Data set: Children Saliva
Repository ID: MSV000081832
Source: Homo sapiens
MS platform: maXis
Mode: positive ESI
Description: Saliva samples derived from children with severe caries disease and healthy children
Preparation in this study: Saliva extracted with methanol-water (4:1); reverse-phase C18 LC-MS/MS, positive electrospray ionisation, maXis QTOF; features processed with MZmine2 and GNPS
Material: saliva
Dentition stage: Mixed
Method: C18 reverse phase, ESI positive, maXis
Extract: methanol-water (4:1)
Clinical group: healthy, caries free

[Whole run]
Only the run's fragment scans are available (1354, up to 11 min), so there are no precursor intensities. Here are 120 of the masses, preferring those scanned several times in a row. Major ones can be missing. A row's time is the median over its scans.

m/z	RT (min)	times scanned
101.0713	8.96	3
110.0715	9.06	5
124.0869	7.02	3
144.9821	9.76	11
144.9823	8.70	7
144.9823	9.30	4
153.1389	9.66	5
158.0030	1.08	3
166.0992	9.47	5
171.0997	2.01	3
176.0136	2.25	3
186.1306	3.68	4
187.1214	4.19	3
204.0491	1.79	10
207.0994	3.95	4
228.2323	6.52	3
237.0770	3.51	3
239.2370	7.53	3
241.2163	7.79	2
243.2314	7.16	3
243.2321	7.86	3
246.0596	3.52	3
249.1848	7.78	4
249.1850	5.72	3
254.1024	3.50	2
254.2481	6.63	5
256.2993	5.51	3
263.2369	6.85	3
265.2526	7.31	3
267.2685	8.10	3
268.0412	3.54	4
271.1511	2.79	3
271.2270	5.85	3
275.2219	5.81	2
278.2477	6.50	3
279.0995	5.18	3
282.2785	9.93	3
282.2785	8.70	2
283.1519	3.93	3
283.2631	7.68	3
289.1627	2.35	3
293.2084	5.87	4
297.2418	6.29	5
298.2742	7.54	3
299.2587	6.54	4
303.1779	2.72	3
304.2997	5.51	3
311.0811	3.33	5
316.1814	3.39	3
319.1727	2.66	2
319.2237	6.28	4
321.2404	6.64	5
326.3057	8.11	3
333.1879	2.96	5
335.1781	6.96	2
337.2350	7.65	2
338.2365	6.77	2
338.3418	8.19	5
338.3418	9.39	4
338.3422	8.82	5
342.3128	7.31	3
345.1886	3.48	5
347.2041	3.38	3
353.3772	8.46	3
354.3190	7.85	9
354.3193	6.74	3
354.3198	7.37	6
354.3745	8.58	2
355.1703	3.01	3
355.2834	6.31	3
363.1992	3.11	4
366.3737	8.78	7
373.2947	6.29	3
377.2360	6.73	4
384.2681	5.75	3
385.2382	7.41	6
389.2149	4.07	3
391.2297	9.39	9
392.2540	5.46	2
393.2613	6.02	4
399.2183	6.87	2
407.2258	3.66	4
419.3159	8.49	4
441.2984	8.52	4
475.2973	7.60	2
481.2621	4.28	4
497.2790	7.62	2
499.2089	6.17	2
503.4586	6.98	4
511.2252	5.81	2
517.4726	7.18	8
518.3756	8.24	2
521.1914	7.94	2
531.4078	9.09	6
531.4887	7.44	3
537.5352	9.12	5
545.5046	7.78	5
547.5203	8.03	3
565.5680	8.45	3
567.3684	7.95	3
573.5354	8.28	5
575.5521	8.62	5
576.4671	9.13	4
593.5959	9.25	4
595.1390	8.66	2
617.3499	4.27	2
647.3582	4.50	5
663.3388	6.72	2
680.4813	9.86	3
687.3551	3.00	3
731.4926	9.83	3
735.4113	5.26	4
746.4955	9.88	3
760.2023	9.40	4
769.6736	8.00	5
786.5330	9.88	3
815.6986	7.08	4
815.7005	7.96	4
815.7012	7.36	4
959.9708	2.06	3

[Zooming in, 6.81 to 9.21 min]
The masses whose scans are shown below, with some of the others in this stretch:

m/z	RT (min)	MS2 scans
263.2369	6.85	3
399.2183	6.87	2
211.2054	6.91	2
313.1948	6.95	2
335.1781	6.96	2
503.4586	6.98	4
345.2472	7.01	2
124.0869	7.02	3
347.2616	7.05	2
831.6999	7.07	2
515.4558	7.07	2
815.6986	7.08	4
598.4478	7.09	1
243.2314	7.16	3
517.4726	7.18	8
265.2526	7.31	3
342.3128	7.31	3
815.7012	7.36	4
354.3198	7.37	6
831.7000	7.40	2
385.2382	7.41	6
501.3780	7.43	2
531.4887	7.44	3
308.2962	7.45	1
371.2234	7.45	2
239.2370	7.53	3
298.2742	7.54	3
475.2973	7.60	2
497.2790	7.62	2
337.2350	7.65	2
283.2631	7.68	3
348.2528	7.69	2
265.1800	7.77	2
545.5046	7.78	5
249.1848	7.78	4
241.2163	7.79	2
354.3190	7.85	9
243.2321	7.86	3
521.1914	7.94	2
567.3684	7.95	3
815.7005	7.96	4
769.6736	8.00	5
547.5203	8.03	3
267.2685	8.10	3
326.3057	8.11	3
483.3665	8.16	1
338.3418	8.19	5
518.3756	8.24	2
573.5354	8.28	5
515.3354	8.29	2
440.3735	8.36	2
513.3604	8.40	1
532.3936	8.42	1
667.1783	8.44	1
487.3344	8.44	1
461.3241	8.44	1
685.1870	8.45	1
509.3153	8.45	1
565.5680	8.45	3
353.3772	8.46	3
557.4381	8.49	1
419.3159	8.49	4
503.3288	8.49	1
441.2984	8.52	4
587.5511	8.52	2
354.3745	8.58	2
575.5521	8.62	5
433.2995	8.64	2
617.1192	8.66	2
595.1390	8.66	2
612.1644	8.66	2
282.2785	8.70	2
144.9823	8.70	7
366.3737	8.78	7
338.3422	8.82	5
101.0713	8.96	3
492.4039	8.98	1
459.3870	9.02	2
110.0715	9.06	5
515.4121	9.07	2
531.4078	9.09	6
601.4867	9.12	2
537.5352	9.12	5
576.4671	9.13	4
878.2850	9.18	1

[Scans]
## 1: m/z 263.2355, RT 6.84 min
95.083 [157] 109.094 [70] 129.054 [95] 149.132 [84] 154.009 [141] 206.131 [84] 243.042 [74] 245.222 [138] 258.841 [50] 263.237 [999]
Ion formula probably C18H31O+. This scan alone may not settle the call.

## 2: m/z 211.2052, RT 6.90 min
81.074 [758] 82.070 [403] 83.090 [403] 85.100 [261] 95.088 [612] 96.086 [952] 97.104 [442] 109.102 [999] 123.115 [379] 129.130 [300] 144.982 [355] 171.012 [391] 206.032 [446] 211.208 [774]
Small ions: 109.102 C8H13+, 85.100 C6H13+.

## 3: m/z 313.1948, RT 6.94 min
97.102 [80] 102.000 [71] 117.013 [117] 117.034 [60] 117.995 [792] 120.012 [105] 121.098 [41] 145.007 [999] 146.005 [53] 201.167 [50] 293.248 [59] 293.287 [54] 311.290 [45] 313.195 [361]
Small ions: 97.102 C7H13+. Formula candidates: C16H29N2O2S+ 0.48.

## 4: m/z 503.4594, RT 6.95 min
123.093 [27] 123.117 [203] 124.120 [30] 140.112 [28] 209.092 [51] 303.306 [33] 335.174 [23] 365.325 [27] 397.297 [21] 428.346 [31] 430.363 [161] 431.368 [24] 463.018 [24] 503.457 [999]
Small ions: 123.117 C9H15+, 123.093 C7H11N2+.

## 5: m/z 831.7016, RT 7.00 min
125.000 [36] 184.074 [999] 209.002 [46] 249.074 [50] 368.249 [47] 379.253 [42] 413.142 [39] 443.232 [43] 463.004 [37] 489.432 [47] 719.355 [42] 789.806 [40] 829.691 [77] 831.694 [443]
A weak lead: SM 42:1;O3, C47H95N2O7P, [M+H]+. This scan alone may not settle the call.
Fragment ions: m/z 184.074 C5H15NO4P+

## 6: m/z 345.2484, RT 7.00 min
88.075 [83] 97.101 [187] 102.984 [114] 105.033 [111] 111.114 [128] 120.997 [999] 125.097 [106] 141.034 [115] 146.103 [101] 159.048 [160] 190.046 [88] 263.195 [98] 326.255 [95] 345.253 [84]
Small ions: 97.101 C7H13+, 88.075 C4H10NO+.

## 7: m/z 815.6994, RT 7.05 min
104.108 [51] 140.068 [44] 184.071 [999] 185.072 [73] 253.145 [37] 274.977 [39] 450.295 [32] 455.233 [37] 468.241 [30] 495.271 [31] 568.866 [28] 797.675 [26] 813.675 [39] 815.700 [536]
Composition C47H96N2O6P+; not identified further. This scan alone may not settle the call. Much of the strong signal is not assigned to this ion.

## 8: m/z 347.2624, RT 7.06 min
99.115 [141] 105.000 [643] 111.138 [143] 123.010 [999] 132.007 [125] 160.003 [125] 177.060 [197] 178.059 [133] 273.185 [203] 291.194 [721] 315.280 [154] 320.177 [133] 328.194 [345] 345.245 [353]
Composition C19H39O3S+; not identified further. This scan alone may not settle the call. Much of the strong signal is not assigned to this ion.

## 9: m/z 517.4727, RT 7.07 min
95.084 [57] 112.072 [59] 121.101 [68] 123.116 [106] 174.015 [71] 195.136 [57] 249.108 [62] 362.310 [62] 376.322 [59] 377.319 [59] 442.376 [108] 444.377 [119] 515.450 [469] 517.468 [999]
Small ions: 123.116 C9H15+, 121.101 C9H13+.

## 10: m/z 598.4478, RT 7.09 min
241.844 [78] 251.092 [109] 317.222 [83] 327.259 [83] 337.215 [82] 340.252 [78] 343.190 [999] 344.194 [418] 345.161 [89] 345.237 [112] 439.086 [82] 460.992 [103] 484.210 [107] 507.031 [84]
Ion formula probably C37H60NO5+.
Fragment ions: m/z 251.092 C13H15O5+; m/z 337.215 C23H29O2+; m/z 343.190 C21H27O4+

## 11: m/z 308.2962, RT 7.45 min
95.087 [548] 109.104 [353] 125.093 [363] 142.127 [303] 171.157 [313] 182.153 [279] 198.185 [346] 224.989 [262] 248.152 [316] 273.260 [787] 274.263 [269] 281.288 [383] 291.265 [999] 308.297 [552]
Ion formula probably C20H38NO+.

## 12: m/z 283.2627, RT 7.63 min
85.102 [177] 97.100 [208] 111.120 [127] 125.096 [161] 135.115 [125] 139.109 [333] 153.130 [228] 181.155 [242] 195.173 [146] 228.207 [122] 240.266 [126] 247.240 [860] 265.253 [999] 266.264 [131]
Composition C18H35O2+; not identified further.
Fragment ions: m/z 97.100 C7H13+; m/z 125.096 C8H13O+; m/z 195.173 C13H23O+; m/z 247.240 C18H31+; m/z 265.253 C18H33O+

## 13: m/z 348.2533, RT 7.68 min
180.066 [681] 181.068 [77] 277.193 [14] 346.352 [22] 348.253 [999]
Composition C21H34NO3+; not identified further.
Fragment ions: m/z 180.066 C9H10NO3+; m/z 348.253 C21H34NO3+ precursor

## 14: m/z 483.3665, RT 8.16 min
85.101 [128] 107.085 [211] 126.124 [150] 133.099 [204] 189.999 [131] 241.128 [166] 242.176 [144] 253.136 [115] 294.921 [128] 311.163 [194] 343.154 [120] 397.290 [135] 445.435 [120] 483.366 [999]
Small ions: 107.085 C8H11+, 85.101 C6H13+.

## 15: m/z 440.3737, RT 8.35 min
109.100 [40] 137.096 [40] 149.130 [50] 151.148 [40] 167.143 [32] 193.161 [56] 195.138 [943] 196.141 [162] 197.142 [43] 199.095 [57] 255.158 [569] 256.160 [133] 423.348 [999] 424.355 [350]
Composition C26H50NO4+; not identified further.
Fragment ions: m/z 195.138 C12H19O2+; m/z 199.095 C10H15O4+; m/z 255.158 C14H23O4+; m/z 423.348 C26H47O4+

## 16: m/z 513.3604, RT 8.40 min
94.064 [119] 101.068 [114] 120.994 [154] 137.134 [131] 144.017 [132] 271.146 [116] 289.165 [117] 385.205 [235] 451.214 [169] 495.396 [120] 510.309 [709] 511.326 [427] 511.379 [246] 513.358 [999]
Ion formula probably C32H49O5+. This scan alone may not settle the call. Much of the strong signal is not assigned to this ion.

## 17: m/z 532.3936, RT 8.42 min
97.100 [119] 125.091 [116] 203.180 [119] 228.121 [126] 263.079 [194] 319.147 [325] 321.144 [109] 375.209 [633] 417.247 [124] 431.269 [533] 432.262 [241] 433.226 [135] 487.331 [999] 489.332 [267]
Composition C32H55NO3P+; not identified further. Class: Benzene and substituted derivatives. This scan alone may not settle the call.
Fragment ions: m/z 203.180 C15H23+; m/z 319.147 C18H24O3P+; m/z 375.209 C22H32O3P+; m/z 431.269 C26H40O3P+; m/z 487.331 C30H48O3P+

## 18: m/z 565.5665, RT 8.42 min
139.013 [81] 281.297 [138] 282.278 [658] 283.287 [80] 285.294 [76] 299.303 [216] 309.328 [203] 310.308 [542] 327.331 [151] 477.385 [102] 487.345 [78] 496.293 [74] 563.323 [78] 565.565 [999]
Ion formula probably C36H73N2O2+.
Fragment ions: m/z 281.297 C18H37N2+; m/z 282.278 C18H36NO+; m/z 309.328 C20H41N2+; m/z 310.308 C20H40NO+; m/z 565.565 C36H73N2O2+ precursor
Structure candidates for C36H72N2O2 [M+H]+, most likely first: N-[2-(hexadecanoylamino)ethyl]octadecanamide, CCCCCCCCCCCCCCCCCC(=O)NCCNC(=O)CCCCCCCCCCCCCCC, p=0.29; N-[4-(hexadecanoylamino)butyl]hexadecanamide, CCCCCCCCCCCCCCCC(=O)NCCCCNC(=O)CCCCCCCCCCCCCCC, p=0.05; none of these, p=0.66

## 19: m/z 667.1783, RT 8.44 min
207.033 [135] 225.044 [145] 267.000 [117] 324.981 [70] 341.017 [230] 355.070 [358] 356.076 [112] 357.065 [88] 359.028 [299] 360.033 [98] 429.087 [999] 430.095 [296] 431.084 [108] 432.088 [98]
Likely siloxane background ion.

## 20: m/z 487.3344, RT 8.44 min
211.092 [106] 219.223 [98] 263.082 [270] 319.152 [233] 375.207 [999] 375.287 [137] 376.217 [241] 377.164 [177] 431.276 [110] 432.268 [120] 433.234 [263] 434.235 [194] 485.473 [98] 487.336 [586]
Ion C30H48O3P+, likely [M+H]+ of C30H47O3P; structure open. This scan alone may not settle the call.
Fragment ions: m/z 263.082 C14H16O3P+; m/z 375.207 C22H32O3P+; m/z 376.217 C22H33O3P+•; m/z 487.336 C30H48O3P+ precursor
Structure candidates for C30H47O3P [M+H]+, most likely first: CCP(=O)(Oc1ccc(C(C)(C)C)cc1C(C)(C)C)Oc1ccc(C(C)(C)C)cc1C(C)(C)C (in silico), p=0.07; bis(2,4-ditert-butyl-6-methylphenyl) hydrogen phosphite, Cc1cc(C(C)(C)C)cc(C(C)(C)C)c1OP(O)Oc1c(C)cc(C(C)(C)C)cc1C(C)(C)C, p=0.06; bis(2,4-ditert-butylphenyl) ethyl phosphite, CCOP(Oc1ccc(C(C)(C)C)cc1C(C)(C)C)Oc1ccc(C(C)(C)C)cc1C(C)(C)C, p=0.04; bis(2,6-ditert-butyl-4-methylphenyl) hydrogen phosphite, Cc1cc(C(C)(C)C)c(OP(O)Oc2c(C(C)(C)C)cc(C)cc2C(C)(C)C)c(C(C)(C)C)c1, p=0.04; none of these, p=0.79

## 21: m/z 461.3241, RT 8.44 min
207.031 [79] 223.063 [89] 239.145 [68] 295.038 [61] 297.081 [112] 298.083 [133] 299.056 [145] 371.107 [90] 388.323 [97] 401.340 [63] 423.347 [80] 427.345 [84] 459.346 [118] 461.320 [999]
Ion formula probably C26H46NaO5+. The call may need more than this one scan.

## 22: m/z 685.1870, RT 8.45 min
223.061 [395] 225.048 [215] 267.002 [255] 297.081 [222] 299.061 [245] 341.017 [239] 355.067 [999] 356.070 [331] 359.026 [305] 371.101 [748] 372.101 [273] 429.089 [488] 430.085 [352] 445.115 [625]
Likely siloxane background ion.

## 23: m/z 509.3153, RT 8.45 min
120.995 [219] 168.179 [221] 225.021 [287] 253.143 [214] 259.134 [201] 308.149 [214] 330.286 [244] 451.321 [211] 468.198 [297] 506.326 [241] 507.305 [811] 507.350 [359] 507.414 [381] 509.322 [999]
Comes out with scan 20, and together they fit one molecule, C30H47O3P, as [M+H]+ there and [M+Na]+ here. From this scan alone: Not annotated.

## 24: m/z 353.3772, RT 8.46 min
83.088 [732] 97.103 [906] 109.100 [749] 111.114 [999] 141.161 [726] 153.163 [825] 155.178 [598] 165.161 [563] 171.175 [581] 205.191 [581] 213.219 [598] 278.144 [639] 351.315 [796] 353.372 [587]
Small ions: 171.175 C11H23O+, 155.178 C11H23+, 153.163 C11H21+.

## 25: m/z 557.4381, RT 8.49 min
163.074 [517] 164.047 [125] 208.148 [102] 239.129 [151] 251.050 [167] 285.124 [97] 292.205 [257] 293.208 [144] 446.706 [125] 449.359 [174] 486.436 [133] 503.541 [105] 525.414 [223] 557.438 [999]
Not annotated.

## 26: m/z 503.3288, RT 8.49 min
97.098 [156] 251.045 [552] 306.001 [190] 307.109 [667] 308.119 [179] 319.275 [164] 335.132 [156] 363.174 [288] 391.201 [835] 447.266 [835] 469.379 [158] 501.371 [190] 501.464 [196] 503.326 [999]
Precursor loses C4H8 to 447.266. Formula candidates: C30H48O4P+ 0.59. The first would be C30H47O4P as [M+H]+. If C30H48O4P+: assigned ions: 447.266 C26H40O4P+, 391.201 C22H32O4P+, 363.174 C20H28O4P+, 307.109 C16H20O4P+, 251.045 C12H12O4P+.

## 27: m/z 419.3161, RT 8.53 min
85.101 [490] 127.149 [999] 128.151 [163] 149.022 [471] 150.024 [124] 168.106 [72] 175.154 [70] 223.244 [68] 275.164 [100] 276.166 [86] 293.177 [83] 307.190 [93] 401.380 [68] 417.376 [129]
Ion C26H43O4+, likely [M+H]+ of C26H42O4; structure open.
Fragment ions: m/z 85.101 C6H13+; m/z 127.149 C9H19+; m/z 275.164 C17H23O3+; m/z 293.177 C17H25O4+; m/z 307.190 C18H27O4+
Structure candidates for C26H42O4 [M+H]+, most likely first: Diisononyl phthalate, CC(C)CCCCCCOC(=O)c1ccccc1C(=O)OCCCCCCC(C)C, p=0.11; Bis(3,5,5-trimethylhexyl) phthalate, CC(CCOC(=O)c1ccccc1C(=O)OCCC(C)CC(C)(C)C)CC(C)(C)C, p=0.07; Di(2,6-dimethyl-4-heptyl) phthalate, CC(C)CC(CC(C)C)OC(=O)c1ccccc1C(=O)OC(CC(C)C)CC(C)C, p=0.04; bis(3,4,4-trimethylhexyl) benzene-1,2-dicarboxylate, CCC(C)(C)C(C)CCOC(=O)c1ccccc1C(=O)OCCC(C)C(C)(C)CC, p=0.04; Octyl decyl phthalate, CCCCCCCCCCOC(=O)c1ccccc1C(=O)OCCCCCCCC, p=0.04; none of these, p=0.70

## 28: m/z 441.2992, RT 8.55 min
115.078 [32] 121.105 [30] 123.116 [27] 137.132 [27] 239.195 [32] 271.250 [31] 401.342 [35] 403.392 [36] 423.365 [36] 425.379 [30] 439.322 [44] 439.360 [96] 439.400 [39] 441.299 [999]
Comes out with scan 27, and the two masses fit one molecule, C26H42O4, as [M+H]+ there and [M+Na]+ here. The ion is then C26H42NaO4+.

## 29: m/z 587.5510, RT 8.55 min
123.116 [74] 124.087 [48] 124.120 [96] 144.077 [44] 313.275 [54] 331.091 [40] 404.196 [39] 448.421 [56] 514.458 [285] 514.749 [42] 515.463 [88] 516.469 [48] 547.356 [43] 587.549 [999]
Composition C36H72N2NaO2+; not identified further. This ion alone may not settle the call.

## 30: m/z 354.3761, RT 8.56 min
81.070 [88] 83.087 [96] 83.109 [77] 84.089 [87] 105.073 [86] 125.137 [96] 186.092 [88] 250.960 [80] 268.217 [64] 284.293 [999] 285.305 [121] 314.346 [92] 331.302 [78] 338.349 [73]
Tentatively amylamine-C18:0, CCCCCCCCCCCCCCCCCC(=O)NCCCCC or a related isomer (C23H47NO, [M+H]+). This scan alone may not settle the call.
Fragment ions: m/z 81.070 C6H9+; m/z 284.293 C18H38NO+

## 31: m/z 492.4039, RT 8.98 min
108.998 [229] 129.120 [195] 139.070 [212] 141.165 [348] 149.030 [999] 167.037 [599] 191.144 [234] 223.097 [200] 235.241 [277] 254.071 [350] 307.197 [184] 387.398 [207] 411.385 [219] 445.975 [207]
Unknown.

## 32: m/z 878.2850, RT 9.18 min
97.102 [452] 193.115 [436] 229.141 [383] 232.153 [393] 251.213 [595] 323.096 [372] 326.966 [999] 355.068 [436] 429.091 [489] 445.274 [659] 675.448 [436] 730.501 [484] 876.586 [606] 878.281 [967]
Small ions: 97.102 C7H13+.

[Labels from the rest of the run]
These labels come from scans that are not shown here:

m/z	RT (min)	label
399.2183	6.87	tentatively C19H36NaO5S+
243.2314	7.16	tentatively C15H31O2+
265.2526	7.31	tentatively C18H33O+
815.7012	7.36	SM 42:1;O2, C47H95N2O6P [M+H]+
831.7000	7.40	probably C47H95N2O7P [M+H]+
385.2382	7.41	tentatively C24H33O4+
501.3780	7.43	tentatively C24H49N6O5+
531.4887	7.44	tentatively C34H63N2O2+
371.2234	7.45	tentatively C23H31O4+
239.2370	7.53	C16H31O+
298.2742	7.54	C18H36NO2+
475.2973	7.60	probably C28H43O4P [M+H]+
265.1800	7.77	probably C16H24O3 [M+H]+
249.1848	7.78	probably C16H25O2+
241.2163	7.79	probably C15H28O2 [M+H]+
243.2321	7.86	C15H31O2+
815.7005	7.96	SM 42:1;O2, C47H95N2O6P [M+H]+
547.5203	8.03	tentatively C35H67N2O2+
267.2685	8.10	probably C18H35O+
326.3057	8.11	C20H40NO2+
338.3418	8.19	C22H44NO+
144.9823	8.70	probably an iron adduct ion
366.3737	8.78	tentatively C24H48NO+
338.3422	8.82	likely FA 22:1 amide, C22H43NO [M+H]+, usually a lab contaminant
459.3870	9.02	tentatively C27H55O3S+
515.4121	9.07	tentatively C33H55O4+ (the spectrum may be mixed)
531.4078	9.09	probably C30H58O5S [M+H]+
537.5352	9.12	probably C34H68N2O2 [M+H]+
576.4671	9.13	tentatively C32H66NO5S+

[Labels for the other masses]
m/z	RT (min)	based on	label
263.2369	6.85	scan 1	tentatively C18H31O+
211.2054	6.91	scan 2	not assigned
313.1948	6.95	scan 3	not assigned
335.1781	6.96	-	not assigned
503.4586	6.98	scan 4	not assigned
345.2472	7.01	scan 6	not assigned
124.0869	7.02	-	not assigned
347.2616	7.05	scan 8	probably C19H39O3S+ (the spectrum may be mixed)
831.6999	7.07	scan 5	tentatively SM 42:1;O3, C47H95N2O7P [M+H]+
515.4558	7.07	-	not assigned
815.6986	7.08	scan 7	probably C47H96N2O6P+ (the spectrum may be mixed)
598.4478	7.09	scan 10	tentatively C37H60NO5+
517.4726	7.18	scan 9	not assigned
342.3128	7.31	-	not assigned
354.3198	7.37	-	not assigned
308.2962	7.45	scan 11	tentatively C20H38NO+
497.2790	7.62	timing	probably [M+Na]+ of the molecule that gives 475.2973 (C28H43O4P)
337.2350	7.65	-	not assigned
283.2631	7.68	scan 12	C18H35O2+
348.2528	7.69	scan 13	C21H34NO3+
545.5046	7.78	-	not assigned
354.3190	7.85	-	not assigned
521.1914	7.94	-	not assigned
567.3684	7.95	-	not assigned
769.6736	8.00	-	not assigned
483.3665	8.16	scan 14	not assigned
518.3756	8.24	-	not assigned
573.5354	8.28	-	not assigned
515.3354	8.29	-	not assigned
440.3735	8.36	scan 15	C26H50NO4+
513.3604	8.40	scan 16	tentatively C32H49O5+ (the spectrum may be mixed)
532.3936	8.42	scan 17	probably C32H55NO3P+
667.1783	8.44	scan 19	probably a siloxane background ion
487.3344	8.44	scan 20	probably C30H47O3P [M+H]+
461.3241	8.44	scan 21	tentatively C26H46NaO5+
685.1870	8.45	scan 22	probably a siloxane background ion
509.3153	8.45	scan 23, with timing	probably [M+Na]+ of the molecule that gives 487.3344 (C30H47O3P)
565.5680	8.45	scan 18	tentatively C36H73N2O2+
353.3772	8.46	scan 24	not assigned
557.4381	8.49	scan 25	not assigned
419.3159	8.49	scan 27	probably C26H42O4 [M+H]+
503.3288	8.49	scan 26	not assigned
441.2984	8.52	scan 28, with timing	probably [M+Na]+ of the molecule that gives 419.3159 (C26H42O4)
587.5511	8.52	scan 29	probably C36H72N2NaO2+
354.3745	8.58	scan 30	tentatively amylamine-C18:0 or an isomer, C23H47NO [M+H]+
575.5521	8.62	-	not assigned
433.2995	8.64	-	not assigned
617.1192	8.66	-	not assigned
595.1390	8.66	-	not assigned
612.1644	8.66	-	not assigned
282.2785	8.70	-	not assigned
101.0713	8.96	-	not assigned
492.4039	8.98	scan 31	not assigned
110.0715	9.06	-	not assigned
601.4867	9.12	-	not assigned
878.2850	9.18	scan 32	not assigned

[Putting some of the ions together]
- At 7.60 min, 2 masses probably come from one molecule, C28H43O4P: 475.2973 [M+H]+ and 497.2790 [M+Na]+.
- At 8.44 min, 2 masses probably come from one molecule, C30H47O3P: 487.3344 [M+H]+ and 509.3153 [M+Na]+.
- At 8.49 min, 2 masses probably come from one molecule, C26H42O4: 419.3159 [M+H]+ and 441.2984 [M+Na]+.